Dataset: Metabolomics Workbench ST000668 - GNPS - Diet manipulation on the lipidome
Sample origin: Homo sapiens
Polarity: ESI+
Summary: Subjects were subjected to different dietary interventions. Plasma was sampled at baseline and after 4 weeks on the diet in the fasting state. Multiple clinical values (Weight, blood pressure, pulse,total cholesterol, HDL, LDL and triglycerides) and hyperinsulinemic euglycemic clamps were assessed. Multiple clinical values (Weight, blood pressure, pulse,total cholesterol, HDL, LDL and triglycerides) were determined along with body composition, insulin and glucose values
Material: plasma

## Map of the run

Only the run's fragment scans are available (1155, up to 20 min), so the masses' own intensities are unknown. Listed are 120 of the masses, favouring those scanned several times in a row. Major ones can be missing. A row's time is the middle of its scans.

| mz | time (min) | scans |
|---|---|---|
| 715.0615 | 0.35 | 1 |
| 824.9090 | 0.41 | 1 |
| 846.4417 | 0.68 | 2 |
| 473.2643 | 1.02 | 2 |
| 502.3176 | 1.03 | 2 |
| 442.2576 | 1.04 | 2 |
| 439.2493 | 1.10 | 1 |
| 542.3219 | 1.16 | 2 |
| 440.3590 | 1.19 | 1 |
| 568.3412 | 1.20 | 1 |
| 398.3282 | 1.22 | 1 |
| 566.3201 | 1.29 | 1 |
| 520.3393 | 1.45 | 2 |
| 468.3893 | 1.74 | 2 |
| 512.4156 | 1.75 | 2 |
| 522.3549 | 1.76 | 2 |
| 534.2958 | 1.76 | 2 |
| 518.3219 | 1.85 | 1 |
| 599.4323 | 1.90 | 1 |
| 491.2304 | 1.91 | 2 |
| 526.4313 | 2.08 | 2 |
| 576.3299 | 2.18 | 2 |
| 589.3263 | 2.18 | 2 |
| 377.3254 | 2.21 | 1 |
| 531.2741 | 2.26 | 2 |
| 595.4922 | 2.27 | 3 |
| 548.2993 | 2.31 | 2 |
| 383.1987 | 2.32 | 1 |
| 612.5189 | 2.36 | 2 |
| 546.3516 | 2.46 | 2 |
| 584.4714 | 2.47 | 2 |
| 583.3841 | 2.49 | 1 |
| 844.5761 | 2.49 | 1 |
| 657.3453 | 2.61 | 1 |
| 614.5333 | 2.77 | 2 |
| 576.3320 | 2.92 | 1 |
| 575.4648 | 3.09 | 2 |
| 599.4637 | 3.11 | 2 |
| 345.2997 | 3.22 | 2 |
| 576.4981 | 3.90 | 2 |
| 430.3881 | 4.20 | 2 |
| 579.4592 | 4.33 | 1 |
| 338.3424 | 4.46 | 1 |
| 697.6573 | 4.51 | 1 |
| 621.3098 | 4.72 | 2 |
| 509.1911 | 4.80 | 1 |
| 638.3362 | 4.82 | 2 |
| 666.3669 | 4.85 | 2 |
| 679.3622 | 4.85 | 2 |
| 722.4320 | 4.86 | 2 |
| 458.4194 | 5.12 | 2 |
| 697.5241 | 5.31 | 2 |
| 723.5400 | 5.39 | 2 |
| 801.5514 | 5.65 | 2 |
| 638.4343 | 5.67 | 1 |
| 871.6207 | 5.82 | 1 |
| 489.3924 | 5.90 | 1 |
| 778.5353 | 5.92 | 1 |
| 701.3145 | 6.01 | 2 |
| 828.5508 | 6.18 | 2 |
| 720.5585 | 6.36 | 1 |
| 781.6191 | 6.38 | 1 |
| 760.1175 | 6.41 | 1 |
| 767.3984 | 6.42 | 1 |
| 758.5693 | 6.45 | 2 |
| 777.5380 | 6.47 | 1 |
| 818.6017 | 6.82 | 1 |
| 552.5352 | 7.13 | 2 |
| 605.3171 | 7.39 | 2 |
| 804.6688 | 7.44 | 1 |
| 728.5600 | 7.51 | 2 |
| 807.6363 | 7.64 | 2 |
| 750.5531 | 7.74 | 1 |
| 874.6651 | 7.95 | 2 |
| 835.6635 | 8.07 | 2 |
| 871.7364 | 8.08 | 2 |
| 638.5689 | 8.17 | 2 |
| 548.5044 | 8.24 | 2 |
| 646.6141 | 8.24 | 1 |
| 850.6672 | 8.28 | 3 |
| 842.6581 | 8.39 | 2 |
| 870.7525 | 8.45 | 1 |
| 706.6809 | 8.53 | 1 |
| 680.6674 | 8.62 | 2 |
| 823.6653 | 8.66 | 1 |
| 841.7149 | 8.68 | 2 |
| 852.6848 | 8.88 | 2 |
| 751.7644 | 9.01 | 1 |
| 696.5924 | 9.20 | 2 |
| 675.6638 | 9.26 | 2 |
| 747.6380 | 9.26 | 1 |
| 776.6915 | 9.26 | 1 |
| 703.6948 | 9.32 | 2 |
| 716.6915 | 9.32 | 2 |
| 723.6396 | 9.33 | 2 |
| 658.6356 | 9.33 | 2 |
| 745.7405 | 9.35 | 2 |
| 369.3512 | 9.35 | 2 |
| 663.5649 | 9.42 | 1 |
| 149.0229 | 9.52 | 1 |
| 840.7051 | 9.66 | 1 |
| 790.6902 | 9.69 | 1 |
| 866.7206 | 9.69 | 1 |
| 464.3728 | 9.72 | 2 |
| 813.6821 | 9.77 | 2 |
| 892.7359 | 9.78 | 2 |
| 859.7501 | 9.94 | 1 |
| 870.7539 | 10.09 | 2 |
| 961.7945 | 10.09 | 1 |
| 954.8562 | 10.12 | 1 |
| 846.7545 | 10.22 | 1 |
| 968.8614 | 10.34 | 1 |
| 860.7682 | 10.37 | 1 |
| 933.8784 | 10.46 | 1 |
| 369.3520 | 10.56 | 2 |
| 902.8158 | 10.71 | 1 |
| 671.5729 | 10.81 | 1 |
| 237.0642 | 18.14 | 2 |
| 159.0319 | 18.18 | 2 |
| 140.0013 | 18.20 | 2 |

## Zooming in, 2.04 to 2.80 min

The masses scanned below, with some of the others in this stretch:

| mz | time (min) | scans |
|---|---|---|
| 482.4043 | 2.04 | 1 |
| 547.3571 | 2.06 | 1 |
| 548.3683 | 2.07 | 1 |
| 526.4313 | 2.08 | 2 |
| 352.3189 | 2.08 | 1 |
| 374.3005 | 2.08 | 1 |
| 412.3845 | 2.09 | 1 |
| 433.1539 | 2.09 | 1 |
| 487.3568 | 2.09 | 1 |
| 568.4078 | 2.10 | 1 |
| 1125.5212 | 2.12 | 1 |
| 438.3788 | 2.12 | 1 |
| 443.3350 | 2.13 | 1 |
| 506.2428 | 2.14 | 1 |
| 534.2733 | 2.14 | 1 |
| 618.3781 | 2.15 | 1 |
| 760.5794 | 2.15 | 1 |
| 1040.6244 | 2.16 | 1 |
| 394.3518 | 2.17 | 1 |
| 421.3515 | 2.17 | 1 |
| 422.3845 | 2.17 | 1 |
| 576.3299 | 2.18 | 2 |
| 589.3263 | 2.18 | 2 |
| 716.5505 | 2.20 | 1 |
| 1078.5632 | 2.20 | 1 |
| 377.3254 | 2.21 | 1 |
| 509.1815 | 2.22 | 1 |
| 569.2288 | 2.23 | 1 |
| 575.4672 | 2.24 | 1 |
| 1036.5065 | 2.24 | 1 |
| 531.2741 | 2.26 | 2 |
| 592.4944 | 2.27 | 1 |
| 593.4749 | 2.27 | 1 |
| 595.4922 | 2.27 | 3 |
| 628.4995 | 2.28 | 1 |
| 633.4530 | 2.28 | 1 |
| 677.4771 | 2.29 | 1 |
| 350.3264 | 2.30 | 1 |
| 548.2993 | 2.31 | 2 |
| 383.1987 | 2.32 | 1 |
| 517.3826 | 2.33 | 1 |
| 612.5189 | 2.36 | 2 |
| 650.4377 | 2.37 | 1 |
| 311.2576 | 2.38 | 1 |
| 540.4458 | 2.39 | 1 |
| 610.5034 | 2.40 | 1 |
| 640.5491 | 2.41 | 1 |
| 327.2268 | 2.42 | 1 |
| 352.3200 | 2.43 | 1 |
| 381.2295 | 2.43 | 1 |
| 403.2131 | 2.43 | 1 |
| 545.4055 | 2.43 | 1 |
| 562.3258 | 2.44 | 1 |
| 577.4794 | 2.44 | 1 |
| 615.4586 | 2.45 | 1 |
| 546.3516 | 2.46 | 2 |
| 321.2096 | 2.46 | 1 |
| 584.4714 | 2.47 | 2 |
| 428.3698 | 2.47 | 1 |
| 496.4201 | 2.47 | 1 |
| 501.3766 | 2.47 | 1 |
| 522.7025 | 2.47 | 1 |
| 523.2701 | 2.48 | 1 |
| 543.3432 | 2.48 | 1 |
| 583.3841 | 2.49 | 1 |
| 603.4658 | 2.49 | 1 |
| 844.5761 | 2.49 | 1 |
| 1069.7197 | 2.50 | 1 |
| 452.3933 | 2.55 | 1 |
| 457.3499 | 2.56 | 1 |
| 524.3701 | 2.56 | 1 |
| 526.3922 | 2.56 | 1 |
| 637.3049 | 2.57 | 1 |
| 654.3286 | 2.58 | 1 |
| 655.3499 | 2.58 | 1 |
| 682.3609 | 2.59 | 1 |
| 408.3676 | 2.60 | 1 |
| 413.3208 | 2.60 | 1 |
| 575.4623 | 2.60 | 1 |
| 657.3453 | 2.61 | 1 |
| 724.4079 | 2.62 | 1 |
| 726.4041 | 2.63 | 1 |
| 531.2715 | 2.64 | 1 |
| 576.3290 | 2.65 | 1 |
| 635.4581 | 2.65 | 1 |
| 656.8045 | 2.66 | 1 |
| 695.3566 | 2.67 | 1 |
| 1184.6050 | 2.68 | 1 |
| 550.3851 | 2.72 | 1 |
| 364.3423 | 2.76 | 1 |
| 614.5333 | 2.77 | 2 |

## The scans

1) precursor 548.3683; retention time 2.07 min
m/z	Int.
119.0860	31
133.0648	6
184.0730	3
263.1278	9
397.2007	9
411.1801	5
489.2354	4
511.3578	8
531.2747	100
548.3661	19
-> Composition C28H55NO7P+; not identified further. Some main peaks are unassigned, so the spectrum may be mixed.

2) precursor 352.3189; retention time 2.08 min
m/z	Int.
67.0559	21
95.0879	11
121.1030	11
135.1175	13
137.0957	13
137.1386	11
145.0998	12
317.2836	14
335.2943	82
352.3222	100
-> Composition C22H42NO2+; not identified further. A better scan would help confirm this.
Peaks: 352.3222 C22H42NO2+ (precursor); 335.2943 C22H39O2+ (loss of NH3); 317.2836 C22H37O+ (loss of H2O + NH3); 137.0957 C9H13O+; 135.1175 C10H15+

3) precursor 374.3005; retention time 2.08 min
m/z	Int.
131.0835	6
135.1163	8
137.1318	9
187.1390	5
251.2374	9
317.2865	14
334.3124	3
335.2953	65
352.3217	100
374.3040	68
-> Ion formula probably C22H41NNaO2+. This ion alone may not settle the call.

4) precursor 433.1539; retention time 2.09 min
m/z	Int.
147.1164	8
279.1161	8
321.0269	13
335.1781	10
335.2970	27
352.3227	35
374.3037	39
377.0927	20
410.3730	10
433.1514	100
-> Losses from the precursor: C4H8 to 377.0927, H3PO4 to 335.1781. Fragments with one fitting formula: 147.1164 C11H15+. Formula: undetermined. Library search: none.

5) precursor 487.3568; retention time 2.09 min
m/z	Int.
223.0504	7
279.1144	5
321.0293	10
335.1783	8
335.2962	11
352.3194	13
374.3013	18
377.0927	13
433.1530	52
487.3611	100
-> Ion formula probably C25H52NaO7+. This ion alone may not settle the call.

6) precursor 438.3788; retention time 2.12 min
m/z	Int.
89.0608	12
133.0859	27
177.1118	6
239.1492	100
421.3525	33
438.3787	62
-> Likely formula C23H48O6 ([M+NH4]+, ion C23H52NO6+). Likely class: Organooxygen compounds.
Possible structures for C23H48O6 [M+NH4]+ (probability): 20% 2-[2-[2-[2-(2-tridecoxyethoxy)ethoxy]ethoxy]ethoxy]ethanol, CCCCCCCCCCCCCOCCOCCOCCOCCOCCO; 8% CCCCCCCCCCCC(C)OCCOCCOCCOCCOCCO (in silico); 3% CC(C)CC(C)CCCC(C)CCOCCOCCOCCOCCOCCO; 69% other
Peaks: 438.3787 C23H52NO6+ (precursor); 421.3525 C23H49O6+ (loss of NH3); 239.1492 C10H23O6+ (loss of C13H29N)

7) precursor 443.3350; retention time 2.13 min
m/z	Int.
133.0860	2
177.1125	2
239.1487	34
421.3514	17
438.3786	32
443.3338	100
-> Appears at about the same time as scan 6, and together they fit one molecule, C23H48O6, as [M+NH4]+ there and [M+Na]+ here. So this ion is probably C23H48NaO6+.

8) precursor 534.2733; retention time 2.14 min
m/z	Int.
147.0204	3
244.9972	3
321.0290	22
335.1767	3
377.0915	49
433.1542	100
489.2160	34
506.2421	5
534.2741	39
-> Losses from the precursor: C2H7N to 489.2160. Ranked ion formulas (unconfirmed): C29H41KN3O4+ 0.50. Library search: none.

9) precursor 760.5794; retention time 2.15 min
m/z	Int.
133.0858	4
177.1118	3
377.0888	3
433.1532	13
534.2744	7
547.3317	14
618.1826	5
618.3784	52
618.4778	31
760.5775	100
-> Ion formula probably C38H82NO13+.

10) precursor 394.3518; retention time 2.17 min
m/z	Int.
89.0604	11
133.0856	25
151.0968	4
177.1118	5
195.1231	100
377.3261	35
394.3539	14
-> Likely formula C21H44O5 ([M+NH4]+, ion C21H48NO5+). Likely class: Organooxygen compounds.
Possible structures for C21H44O5 [M+NH4]+ (probability): 26% 2-[2-[2-(2-tridecoxyethoxy)ethoxy]ethoxy]ethanol, CCCCCCCCCCCCCOCCOCCOCCOCCO; 3% 2-[2-[2-[2-(11-methyldodecoxy)ethoxy]ethoxy]ethoxy]ethanol, CC(C)CCCCCCCCCCOCCOCCOCCOCCO; 71% other
Peaks: 394.3539 C21H48NO5+ (precursor); 377.3261 C21H45O5+ (loss of NH3); 195.1231 C8H19O5+ (loss of C13H29N); 151.0968 C6H15O4+

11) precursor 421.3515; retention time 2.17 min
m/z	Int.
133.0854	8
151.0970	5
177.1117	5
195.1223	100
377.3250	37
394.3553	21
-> Comes out with scan 6, and together they fit one molecule, C23H48O6, as [M+NH4]+ there and [M+H]+ here. So this ion is probably C23H49O6+.
Possible structures for C23H48O6 [M+H]+ (probability): 50% 2-[2-[2-[2-(2-tridecoxyethoxy)ethoxy]ethoxy]ethoxy]ethanol, CCCCCCCCCCCCCOCCOCCOCCOCCOCCO; 6% CC(C)CCCCCCCCCCOCCOCCOCCOCCOCCO; 44% other
Peaks: 377.3250 C21H45O5+ (loss of C2H4O); 195.1223 C8H19O5+; 151.0970 C6H15O4+

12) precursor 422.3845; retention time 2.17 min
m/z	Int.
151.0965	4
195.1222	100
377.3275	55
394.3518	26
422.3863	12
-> [M+NH4]+ of C23H48O5; a weak lead is 2-[2-[2-(2-pentadecoxyethoxy)ethoxy]ethoxy]ethanol, CCCCCCCCCCCCCCCOCCOCCOCCOCCO or something close to it. A better scan would help confirm this.
Peaks: 422.3863 C23H52NO5+ (precursor); 377.3275 C21H45O5+ (loss of C2H7N); 195.1222 C8H19O5+

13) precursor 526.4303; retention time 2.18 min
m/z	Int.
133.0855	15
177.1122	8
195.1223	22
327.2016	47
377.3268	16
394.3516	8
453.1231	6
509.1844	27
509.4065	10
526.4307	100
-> Likely formula C27H56O8 ([M+NH4]+, ion C27H60NO8+). Likely class: Organooxygen compounds.
Peaks: 526.4307 C27H60NO8+ (precursor); 509.4065 C27H57O8+ (loss of NH3); 377.3268 C21H45O5+ (loss of C6H15NO3); 327.2016 C14H31O8+ (loss of C13H29N); 195.1223 C8H19O5+

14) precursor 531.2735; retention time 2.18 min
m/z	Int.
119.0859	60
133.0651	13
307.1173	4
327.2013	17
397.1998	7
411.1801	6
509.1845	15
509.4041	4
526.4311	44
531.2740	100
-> Ion formula probably C33H39O6+. This ion alone may not settle the call.
Peaks: 531.2740 C33H39O6+ (precursor); 411.1801 C24H27O6+ (loss of C9H12); 397.1998 C24H29O5+ (loss of C9H10O); 307.1173 C16H19O6+; 133.0651 C9H9O+; 119.0859 C9H11+

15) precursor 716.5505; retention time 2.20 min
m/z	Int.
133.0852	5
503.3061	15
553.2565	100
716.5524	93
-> Likely formula C36H74O12 ([M+NH4]+, ion C36H78NO12+).

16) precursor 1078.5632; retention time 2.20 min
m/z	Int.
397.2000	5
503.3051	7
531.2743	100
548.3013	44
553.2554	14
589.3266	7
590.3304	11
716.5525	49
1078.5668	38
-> Ion formula probably C66H80NO12+. This ion alone may not settle the call. Some main peaks are unassigned, so the spectrum may be mixed.

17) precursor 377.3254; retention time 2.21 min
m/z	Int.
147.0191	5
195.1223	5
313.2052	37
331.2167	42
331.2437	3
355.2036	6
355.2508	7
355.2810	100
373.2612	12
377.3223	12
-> Elutes with scan 10, and the two masses fit one molecule, C21H44O5, as [M+NH4]+ there and [M+H]+ here. The ion is then C21H45O5+.

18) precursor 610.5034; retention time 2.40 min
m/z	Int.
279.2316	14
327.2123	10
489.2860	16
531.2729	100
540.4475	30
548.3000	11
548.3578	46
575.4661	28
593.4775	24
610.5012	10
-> Likely formula C36H64O6 ([M+NH4]+, ion C36H68NO6+). Some main peaks are unassigned, so the spectrum may be mixed.

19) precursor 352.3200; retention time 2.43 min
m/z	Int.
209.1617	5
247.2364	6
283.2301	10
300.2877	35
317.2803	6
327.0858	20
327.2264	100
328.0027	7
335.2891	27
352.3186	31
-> Composition C22H42NO2+; not identified further. A better scan would help confirm this. Some main peaks are unassigned, so the spectrum may be mixed.

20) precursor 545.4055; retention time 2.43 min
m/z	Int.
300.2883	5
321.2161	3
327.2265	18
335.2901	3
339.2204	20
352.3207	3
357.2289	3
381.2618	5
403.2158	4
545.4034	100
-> Ion formula probably C28H58NaO8+. This ion alone may not settle the call.

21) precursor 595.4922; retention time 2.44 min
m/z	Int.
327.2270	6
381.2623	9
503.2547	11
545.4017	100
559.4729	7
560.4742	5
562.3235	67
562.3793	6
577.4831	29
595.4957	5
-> Ion formula probably C36H67O6+. Some main peaks are unassigned, so the spectrum may be mixed.

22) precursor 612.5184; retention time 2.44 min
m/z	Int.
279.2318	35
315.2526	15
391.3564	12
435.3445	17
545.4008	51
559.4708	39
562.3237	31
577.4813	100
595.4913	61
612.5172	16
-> Likely formula C36H66O6 ([M+NH4]+, ion C36H70NO6+).
Peaks: 612.5172 C36H70NO6+ (precursor); 595.4913 C36H67O6+ (loss of NH3); 577.4813 C36H65O5+ (loss of H2O + NH3); 559.4708 C36H63O4+ (loss of 2 H2O + NH3); 391.3564 C26H47O2+; 315.2526 C18H35O4+; 279.2318 C18H31O2+

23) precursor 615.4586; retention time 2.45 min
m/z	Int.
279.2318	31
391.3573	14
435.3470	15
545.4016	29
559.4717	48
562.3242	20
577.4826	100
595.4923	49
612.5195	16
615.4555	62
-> Elutes with scan 18, and the two masses fit one molecule, C36H64O6, as [M+NH4]+ there and [M+Na]+ here. That would make the ion C36H64NaO6+.

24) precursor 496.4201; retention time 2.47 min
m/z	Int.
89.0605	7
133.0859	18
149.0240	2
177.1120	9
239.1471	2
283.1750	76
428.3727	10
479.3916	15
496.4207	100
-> Likely formula C26H54O7 ([M+NH4]+, ion C26H58NO7+). Likely class: Organooxygen compounds.
Peaks: 496.4207 C26H58NO7+ (precursor); 479.3916 C26H55O7+ (loss of NH3); 428.3727 C25H50NO4+; 283.1750 C12H27O7+

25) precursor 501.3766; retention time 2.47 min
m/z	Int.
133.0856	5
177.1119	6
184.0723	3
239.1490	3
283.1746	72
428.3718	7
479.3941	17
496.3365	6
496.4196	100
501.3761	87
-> Comes out with scan 24, and the two masses fit one molecule, C26H54O7, as [M+NH4]+ there and [M+Na]+ here. The ion is then C26H54NaO7+.

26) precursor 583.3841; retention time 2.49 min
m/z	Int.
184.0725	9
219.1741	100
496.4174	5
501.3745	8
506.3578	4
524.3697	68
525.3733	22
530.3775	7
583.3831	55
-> Ion formula probably C33H51N4O5+.
Possible structures for C33H47N3O5 [M+NH4]+ (probability): 46% CC(C)(C)c1cc(Cn2c(=O)[nH]c(=O)n(Cc3cc(C(C)(C)C)c(O)c(C(C)(C)C)c3)c2=O)cc(C(C)(C)C)c1O; 54% other
Peaks: 583.3831 C33H51N4O5+ (precursor); 524.3697 C31H48N4O3+•; 506.3578 C28H48N3O5+ (loss of C5H3N); 219.1741 C15H23O+

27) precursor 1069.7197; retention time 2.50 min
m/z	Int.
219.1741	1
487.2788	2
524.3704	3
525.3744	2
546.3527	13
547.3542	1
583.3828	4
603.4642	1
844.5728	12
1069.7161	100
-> Composition C52H108N2NaO14P2+; not identified further. This ion alone may not settle the call.

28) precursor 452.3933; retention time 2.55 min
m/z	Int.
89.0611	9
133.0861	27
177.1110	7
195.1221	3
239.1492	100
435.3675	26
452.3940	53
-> Likely formula C24H50O6 ([M+NH4]+, ion C24H54NO6+). Likely class: Organooxygen compounds.
Possible structures for C24H50O6 [M+NH4]+ (probability): 43% CCCCCCCCCCCCCCOCCOCCOCCOCCOCCO; 5% CCCCCCCCCCCCC(C)OCCOCCOCCOCCOCCO (in silico); 52% other
Peaks: 452.3940 C24H54NO6+ (precursor); 435.3675 C24H51O6+ (loss of NH3); 239.1492 C10H23O6+

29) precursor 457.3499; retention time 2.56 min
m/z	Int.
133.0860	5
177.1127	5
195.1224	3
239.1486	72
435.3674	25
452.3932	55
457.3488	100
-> Appears at about the same time as scan 28, and together they fit one molecule, C24H50O6, as [M+NH4]+ there and [M+Na]+ here. That would make the ion C24H50NaO6+.

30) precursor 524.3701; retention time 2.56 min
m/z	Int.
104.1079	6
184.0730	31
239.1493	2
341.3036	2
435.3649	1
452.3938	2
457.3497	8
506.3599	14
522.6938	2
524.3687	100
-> LPC 18:0, C26H54NO7P, [M+H]+; lysophosphatidylcholine by its class-specific fragments.
Peaks: 524.3687 C26H55NO7P+ (precursor); 506.3599 C26H53NO6P+ (loss of H2O); 341.3036 C21H41O3+ (loss of C5H14NO4P); 184.0730 C5H15NO4P+; 104.1079 C5H14NO+

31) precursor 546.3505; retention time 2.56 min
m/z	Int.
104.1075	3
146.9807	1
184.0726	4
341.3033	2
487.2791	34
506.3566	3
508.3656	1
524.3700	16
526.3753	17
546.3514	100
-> Probably LPC 18:0 or its isomer PC O-18:0, C26H54NO7P, as [M+Na]+.
Peaks: 546.3514 C26H54NNaO7P+ (precursor); 487.2791 C23H45NaO7P+ (loss of C3H9N); 341.3033 C21H41O3+; 104.1075 C5H14NO+

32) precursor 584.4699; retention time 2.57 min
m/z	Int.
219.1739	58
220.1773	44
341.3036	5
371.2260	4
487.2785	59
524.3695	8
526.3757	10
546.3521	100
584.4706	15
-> Ion formula probably C30H66NO9+. A better scan would help confirm this. Some main peaks are unassigned, so the spectrum may be mixed.

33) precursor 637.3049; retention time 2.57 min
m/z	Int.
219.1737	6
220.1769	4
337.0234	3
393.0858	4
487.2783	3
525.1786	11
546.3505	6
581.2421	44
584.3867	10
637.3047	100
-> Ion formula probably C33H51O8P2+. This ion alone may not settle the call.
Peaks: 637.3047 C33H51O8P2+ (precursor); 581.2421 C29H43O8P2+ (loss of C4H8); 525.1786 C25H35O8P2+ (loss of C8H16); 393.0858 C15H23O8P2+; 337.0234 C11H15O8P2+; 219.1737 C15H23O+

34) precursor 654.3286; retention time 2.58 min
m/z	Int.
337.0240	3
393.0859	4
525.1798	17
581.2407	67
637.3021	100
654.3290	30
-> Tentatively CC(C)(C)c1ccc(OP2(=O)OCC3(CO2)COP(=O)(Oc2ccc(C(C)(C)C)cc2C(C)(C)C)OC3)c(C(C)(C)C)c1 (C33H50O8P2, [M+NH4]+).
Possible structures for C33H50O8P2 [M+NH4]+ (probability): 63% CC(C)(C)c1ccc(OP2(=O)OCC3(CO2)COP(=O)(Oc2ccc(C(C)(C)C)cc2C(C)(C)C)OC3)c(C(C)(C)C)c1; 37% other
Peaks: 654.3290 C33H54NO8P2+ (precursor); 637.3021 C33H51O8P2+ (loss of NH3); 581.2407 C29H43O8P2+ (loss of C4H11N); 525.1798 C25H35O8P2+ (loss of C8H19N); 393.0859 C15H23O8P2+

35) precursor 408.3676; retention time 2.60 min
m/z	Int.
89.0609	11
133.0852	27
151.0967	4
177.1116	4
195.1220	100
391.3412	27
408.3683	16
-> [M+NH4]+ of C22H46O5; a weak lead is 2-[2-[2-(2-tetradecoxyethoxy)ethoxy]ethoxy]ethanol, CCCCCCCCCCCCCCOCCOCCOCCOCCO or something close to it. Likely class: Organooxygen compounds.
Peaks: 408.3683 C22H50NO5+ (precursor); 391.3412 C22H47O5+ (loss of NH3); 195.1220 C8H19O5+; 151.0967 C6H15O4+

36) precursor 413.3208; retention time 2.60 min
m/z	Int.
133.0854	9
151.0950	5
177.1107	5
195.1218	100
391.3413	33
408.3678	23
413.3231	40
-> Comes out with scan 35, and together they fit one molecule, C22H46O5, as [M+NH4]+ there and [M+Na]+ here. That would make the ion C22H46NaO5+.
Peaks: 413.3231 C22H46NaO5+ (precursor); 195.1218 C8H19O5+

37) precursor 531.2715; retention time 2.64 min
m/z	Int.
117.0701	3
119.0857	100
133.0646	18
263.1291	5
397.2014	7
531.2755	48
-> Fragments with one fitting formula: 119.0857 C9H11+. Ranked ion formulas (unconfirmed): C26H44O9P+ 0.38; C33H39O6+ 0.16; C31H40NaO6+ 0.13. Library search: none.

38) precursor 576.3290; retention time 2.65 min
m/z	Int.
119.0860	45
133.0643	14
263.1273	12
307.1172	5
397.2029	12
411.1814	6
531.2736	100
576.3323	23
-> Losses from the precursor: C2H7N to 531.2736. Fragments with one fitting formula: 119.0860 C9H11+. Formula: undetermined. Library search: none.

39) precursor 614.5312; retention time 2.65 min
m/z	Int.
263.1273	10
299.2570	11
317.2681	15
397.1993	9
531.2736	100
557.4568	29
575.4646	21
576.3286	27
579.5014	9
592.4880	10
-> Ion formula probably C36H72NO6+. A better scan would help confirm this. Some main peaks are unassigned, so the spectrum may be mixed.

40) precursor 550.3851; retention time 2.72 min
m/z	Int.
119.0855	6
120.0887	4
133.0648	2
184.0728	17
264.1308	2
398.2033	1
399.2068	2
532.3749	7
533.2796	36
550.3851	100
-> Composition C28H57NO7P+; not identified further.

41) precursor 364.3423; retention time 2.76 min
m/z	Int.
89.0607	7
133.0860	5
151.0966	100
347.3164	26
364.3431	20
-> Likely 2-[2-(2-tetradecoxyethoxy)ethoxy]ethanol, CCCCCCCCCCCCCCOCCOCCOCCO or a close isomer (C20H42O4, [M+NH4]+). Likely class: Organooxygen compounds.
Peaks: 364.3431 C20H46NO4+ (precursor); 347.3164 C20H43O4+ (loss of NH3); 151.0966 C6H15O4+

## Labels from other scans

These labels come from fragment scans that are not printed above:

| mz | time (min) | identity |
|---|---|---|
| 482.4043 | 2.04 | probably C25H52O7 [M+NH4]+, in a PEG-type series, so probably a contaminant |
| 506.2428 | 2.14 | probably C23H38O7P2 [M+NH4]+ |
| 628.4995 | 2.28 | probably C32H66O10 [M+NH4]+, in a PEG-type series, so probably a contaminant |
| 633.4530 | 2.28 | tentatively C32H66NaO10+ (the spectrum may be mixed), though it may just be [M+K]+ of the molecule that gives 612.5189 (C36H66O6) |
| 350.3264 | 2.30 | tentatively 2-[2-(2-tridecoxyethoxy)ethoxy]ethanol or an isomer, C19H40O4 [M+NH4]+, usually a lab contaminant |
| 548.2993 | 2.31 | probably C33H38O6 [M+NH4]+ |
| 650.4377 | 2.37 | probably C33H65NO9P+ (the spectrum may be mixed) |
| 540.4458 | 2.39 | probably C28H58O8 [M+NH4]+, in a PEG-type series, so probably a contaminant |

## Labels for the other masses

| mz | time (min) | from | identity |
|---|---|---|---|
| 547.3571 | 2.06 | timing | probably [M+K]+ of the molecule that gives 526.4313 (C27H56O8), in a PEG-type series, so probably a contaminant |
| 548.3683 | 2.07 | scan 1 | probably C28H55NO7P+ (the spectrum may be mixed) |
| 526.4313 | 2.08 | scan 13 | probably C27H56O8 [M+NH4]+, in a PEG-type series, so probably a contaminant |
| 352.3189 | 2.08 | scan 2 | probably C22H42NO2+ |
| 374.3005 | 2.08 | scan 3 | tentatively C22H41NNaO2+ |
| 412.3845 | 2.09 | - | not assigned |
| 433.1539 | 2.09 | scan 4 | not assigned |
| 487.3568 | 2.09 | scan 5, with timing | probably [M+Na]+ of the molecule that gives 482.4043 (C25H52O7), in a PEG-type series, so probably a contaminant |
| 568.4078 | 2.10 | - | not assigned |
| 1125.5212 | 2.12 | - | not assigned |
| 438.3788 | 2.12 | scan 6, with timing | probably [M+NH4]+ of the molecule that gives 421.3515 (C23H48O6) |
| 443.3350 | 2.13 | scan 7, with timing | probably [M+Na]+ of the molecule that gives 421.3515 (C23H48O6) |
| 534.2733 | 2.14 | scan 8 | not assigned |
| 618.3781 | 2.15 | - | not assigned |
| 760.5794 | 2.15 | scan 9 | tentatively C38H82NO13+, in a PEG-type series, so probably a contaminant |
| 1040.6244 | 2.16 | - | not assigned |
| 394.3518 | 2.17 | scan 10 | probably C21H44O5 [M+NH4]+, in a PEG-type series, so probably a contaminant |
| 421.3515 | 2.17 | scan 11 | probably C23H48O6 [M+H]+ |
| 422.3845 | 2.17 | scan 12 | tentatively 2-[2-[2-(2-pentadecoxyethoxy)ethoxy]ethoxy]ethanol or an isomer, C23H48O5 [M+NH4]+, usually a lab contaminant |
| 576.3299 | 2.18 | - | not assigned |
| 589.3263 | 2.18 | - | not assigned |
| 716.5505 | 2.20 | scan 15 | probably C36H74O12 [M+NH4]+, in a PEG-type series, so probably a contaminant |
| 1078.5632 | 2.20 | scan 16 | tentatively C66H80NO12+ (the spectrum may be mixed) |
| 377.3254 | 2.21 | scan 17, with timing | probably [M+H]+ of the molecule that gives 394.3518 (C21H44O5), in a PEG-type series, so probably a contaminant |
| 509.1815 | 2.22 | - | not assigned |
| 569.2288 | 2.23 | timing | probably [M+K]+ of the molecule that gives 548.2993 (C33H38O6) |
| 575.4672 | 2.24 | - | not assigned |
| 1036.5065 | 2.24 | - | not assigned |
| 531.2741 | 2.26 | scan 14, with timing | probably [M+H]+ of the molecule that gives 548.2993 (C33H38O6) |
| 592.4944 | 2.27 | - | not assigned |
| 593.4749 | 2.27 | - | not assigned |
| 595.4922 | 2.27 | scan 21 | tentatively C36H67O6+ (the spectrum may be mixed) |
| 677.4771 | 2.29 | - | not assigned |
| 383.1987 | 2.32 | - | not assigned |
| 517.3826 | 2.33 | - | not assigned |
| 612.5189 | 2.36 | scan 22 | probably C36H66O6 [M+NH4]+ |
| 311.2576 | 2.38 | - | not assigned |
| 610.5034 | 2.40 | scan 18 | probably C36H64O6 [M+NH4]+ (the spectrum may be mixed) |
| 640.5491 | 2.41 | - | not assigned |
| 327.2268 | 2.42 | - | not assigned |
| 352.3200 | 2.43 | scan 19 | probably C22H42NO2+ (the spectrum may be mixed) |
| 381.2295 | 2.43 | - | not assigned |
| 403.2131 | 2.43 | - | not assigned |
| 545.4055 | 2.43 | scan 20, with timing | probably [M+Na]+ of the molecule that gives 540.4458 (C28H58O8), in a PEG-type series, so probably a contaminant |
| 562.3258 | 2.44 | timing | probably [M+K]+ of the molecule that gives 546.3516 (likely LPC 18:0 or its isomer PC O-18:0) |
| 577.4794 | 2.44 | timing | probably [M+H-H2O]+ of the molecule that gives 612.5189 (C36H66O6) |
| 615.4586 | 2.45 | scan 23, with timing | probably [M+Na]+ of the molecule that gives 610.5034 (C36H64O6) |
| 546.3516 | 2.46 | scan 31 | likely LPC 18:0 or its isomer PC O-18:0, C26H54NO7P [M+Na]+ |
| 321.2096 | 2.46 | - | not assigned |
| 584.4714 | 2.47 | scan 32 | tentatively C30H66NO9+ (the spectrum may be mixed), in a PEG-type series, so probably a contaminant |
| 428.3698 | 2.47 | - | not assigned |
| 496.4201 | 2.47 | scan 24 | probably C26H54O7 [M+NH4]+, in a PEG-type series, so probably a contaminant |
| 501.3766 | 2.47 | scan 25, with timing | probably [M+Na]+ of the molecule that gives 496.4201 (C26H54O7), in a PEG-type series, so probably a contaminant |
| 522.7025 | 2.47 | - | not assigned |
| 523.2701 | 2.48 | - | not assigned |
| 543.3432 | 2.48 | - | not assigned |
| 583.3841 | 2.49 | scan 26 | tentatively C33H51N4O5+ |
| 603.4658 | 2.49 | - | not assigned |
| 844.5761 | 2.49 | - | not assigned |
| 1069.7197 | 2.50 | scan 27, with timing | probably [2M+Na]+ of the molecule that gives 524.3701 (LPC 18:0) |
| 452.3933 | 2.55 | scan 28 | probably C24H50O6 [M+NH4]+, in a PEG-type series, so probably a contaminant |
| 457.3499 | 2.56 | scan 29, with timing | probably [M+Na]+ of the molecule that gives 452.3933 (C24H50O6), in a PEG-type series, so probably a contaminant |
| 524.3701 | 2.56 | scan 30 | LPC 18:0, C26H54NO7P [M+H]+ |
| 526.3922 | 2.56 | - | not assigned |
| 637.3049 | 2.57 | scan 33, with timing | probably [M+H]+ of the molecule that gives 654.3286 (C33H50O8P2), usually a lab contaminant |
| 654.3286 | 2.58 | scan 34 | tentatively CC(C)(C)c1ccc(OP2(=O)OCC3(CO2)COP(=O)(Oc2ccc(C(C)(C)C)cc2C(C)(C)C)OC3)c(C(C)(C)C)c1, C33H50O8P2 [M+NH4]+, usually a lab contaminant |
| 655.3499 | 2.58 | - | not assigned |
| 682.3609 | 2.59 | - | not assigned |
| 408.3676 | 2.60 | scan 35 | tentatively 2-[2-[2-(2-tetradecoxyethoxy)ethoxy]ethoxy]ethanol or an isomer, C22H46O5 [M+NH4]+, usually a lab contaminant |
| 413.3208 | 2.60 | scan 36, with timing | probably [M+Na]+ of the molecule that gives 408.3676 (C22H46O5), usually a lab contaminant |
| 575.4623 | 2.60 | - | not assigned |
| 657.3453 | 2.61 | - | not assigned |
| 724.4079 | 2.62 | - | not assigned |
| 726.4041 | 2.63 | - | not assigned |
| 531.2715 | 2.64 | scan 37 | not assigned |
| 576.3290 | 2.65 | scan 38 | not assigned |
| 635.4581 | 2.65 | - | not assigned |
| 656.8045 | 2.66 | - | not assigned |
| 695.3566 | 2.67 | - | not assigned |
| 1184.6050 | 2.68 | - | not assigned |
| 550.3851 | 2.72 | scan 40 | probably C28H57NO7P+ |
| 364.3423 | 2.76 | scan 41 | likely 2-[2-(2-tetradecoxyethoxy)ethoxy]ethanol or an isomer, C20H42O4 [M+NH4]+, usually a lab contaminant |
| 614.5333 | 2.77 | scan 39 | tentatively C36H72NO6+ (the spectrum may be mixed) |

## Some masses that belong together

- At 2.04 min, 2 masses probably come from one molecule, C25H52O7, in a PEG-type series, so probably a contaminant: 482.4043 [M+NH4]+ and 487.3568 [M+Na]+.
- At 2.08 min, 2 masses probably come from one molecule, C27H56O8, in a PEG-type series, so probably a contaminant: 526.4313 [M+NH4]+ and 547.3571 [M+K]+.
- At 2.17 min, 2 masses probably come from one molecule, C21H44O5, in a PEG-type series, so probably a contaminant: 394.3518 [M+NH4]+ and 377.3254 [M+H]+.
- At 2.17 min, 3 masses probably come from one molecule, C23H48O6: 421.3515 [M+H]+, 443.3350 [M+Na]+ and 438.3788 [M+NH4]+.
- At 2.31 min, 3 masses probably come from one molecule, C33H38O6: 548.2993 [M+NH4]+, 531.2741 [M+H]+ and 569.2288 [M+K]+.
- At 2.36 min, 2 masses probably come from one molecule, C36H66O6: 612.5189 [M+NH4]+ and 577.4794 [M+H-H2O]+.
- At 2.39 min, 2 masses probably come from one molecule, C28H58O8, in a PEG-type series, so probably a contaminant: 540.4458 [M+NH4]+ and 545.4055 [M+Na]+.
- At 2.40 min, 2 masses probably come from one molecule, C36H64O6: 610.5034 [M+NH4]+ and 615.4586 [M+Na]+.
- At 2.46 min, 2 masses probably come from one molecule, likely LPC 18:0 or its isomer PC O-18:0 (C26H54NO7P): 546.3516 [M+Na]+ and 562.3258 [M+K]+.
- At 2.47 min, 2 masses probably come from one molecule, C26H54O7, in a PEG-type series, so probably a contaminant: 496.4201 [M+NH4]+ and 501.3766 [M+Na]+.
- At 2.55 min, 2 masses probably come from one molecule, C24H50O6, in a PEG-type series, so probably a contaminant: 452.3933 [M+NH4]+ and 457.3499 [M+Na]+.
- At 2.56 min, 2 masses probably come from one molecule, LPC 18:0 (C26H54NO7P): 524.3701 [M+H]+ and 1069.7197 [2M+Na]+.
- At 2.58 min, 2 masses probably come from one molecule, tentatively CC(C)(C)c1ccc(OP2(=O)OCC3(CO2)COP(=O)(Oc2ccc(C(C)(C)C)cc2C(C)(C)C)OC3)c(C(C)(C)C)c1 (C33H50O8P2), usually a lab contaminant: 654.3286 [M+NH4]+ and 637.3049 [M+H]+.
- At 2.60 min, 2 masses probably come from one molecule, tentatively 2-[2-[2-(2-tetradecoxyethoxy)ethoxy]ethoxy]ethanol or an isomer (C22H46O5), usually a lab contaminant: 408.3676 [M+NH4]+ and 413.3208 [M+Na]+.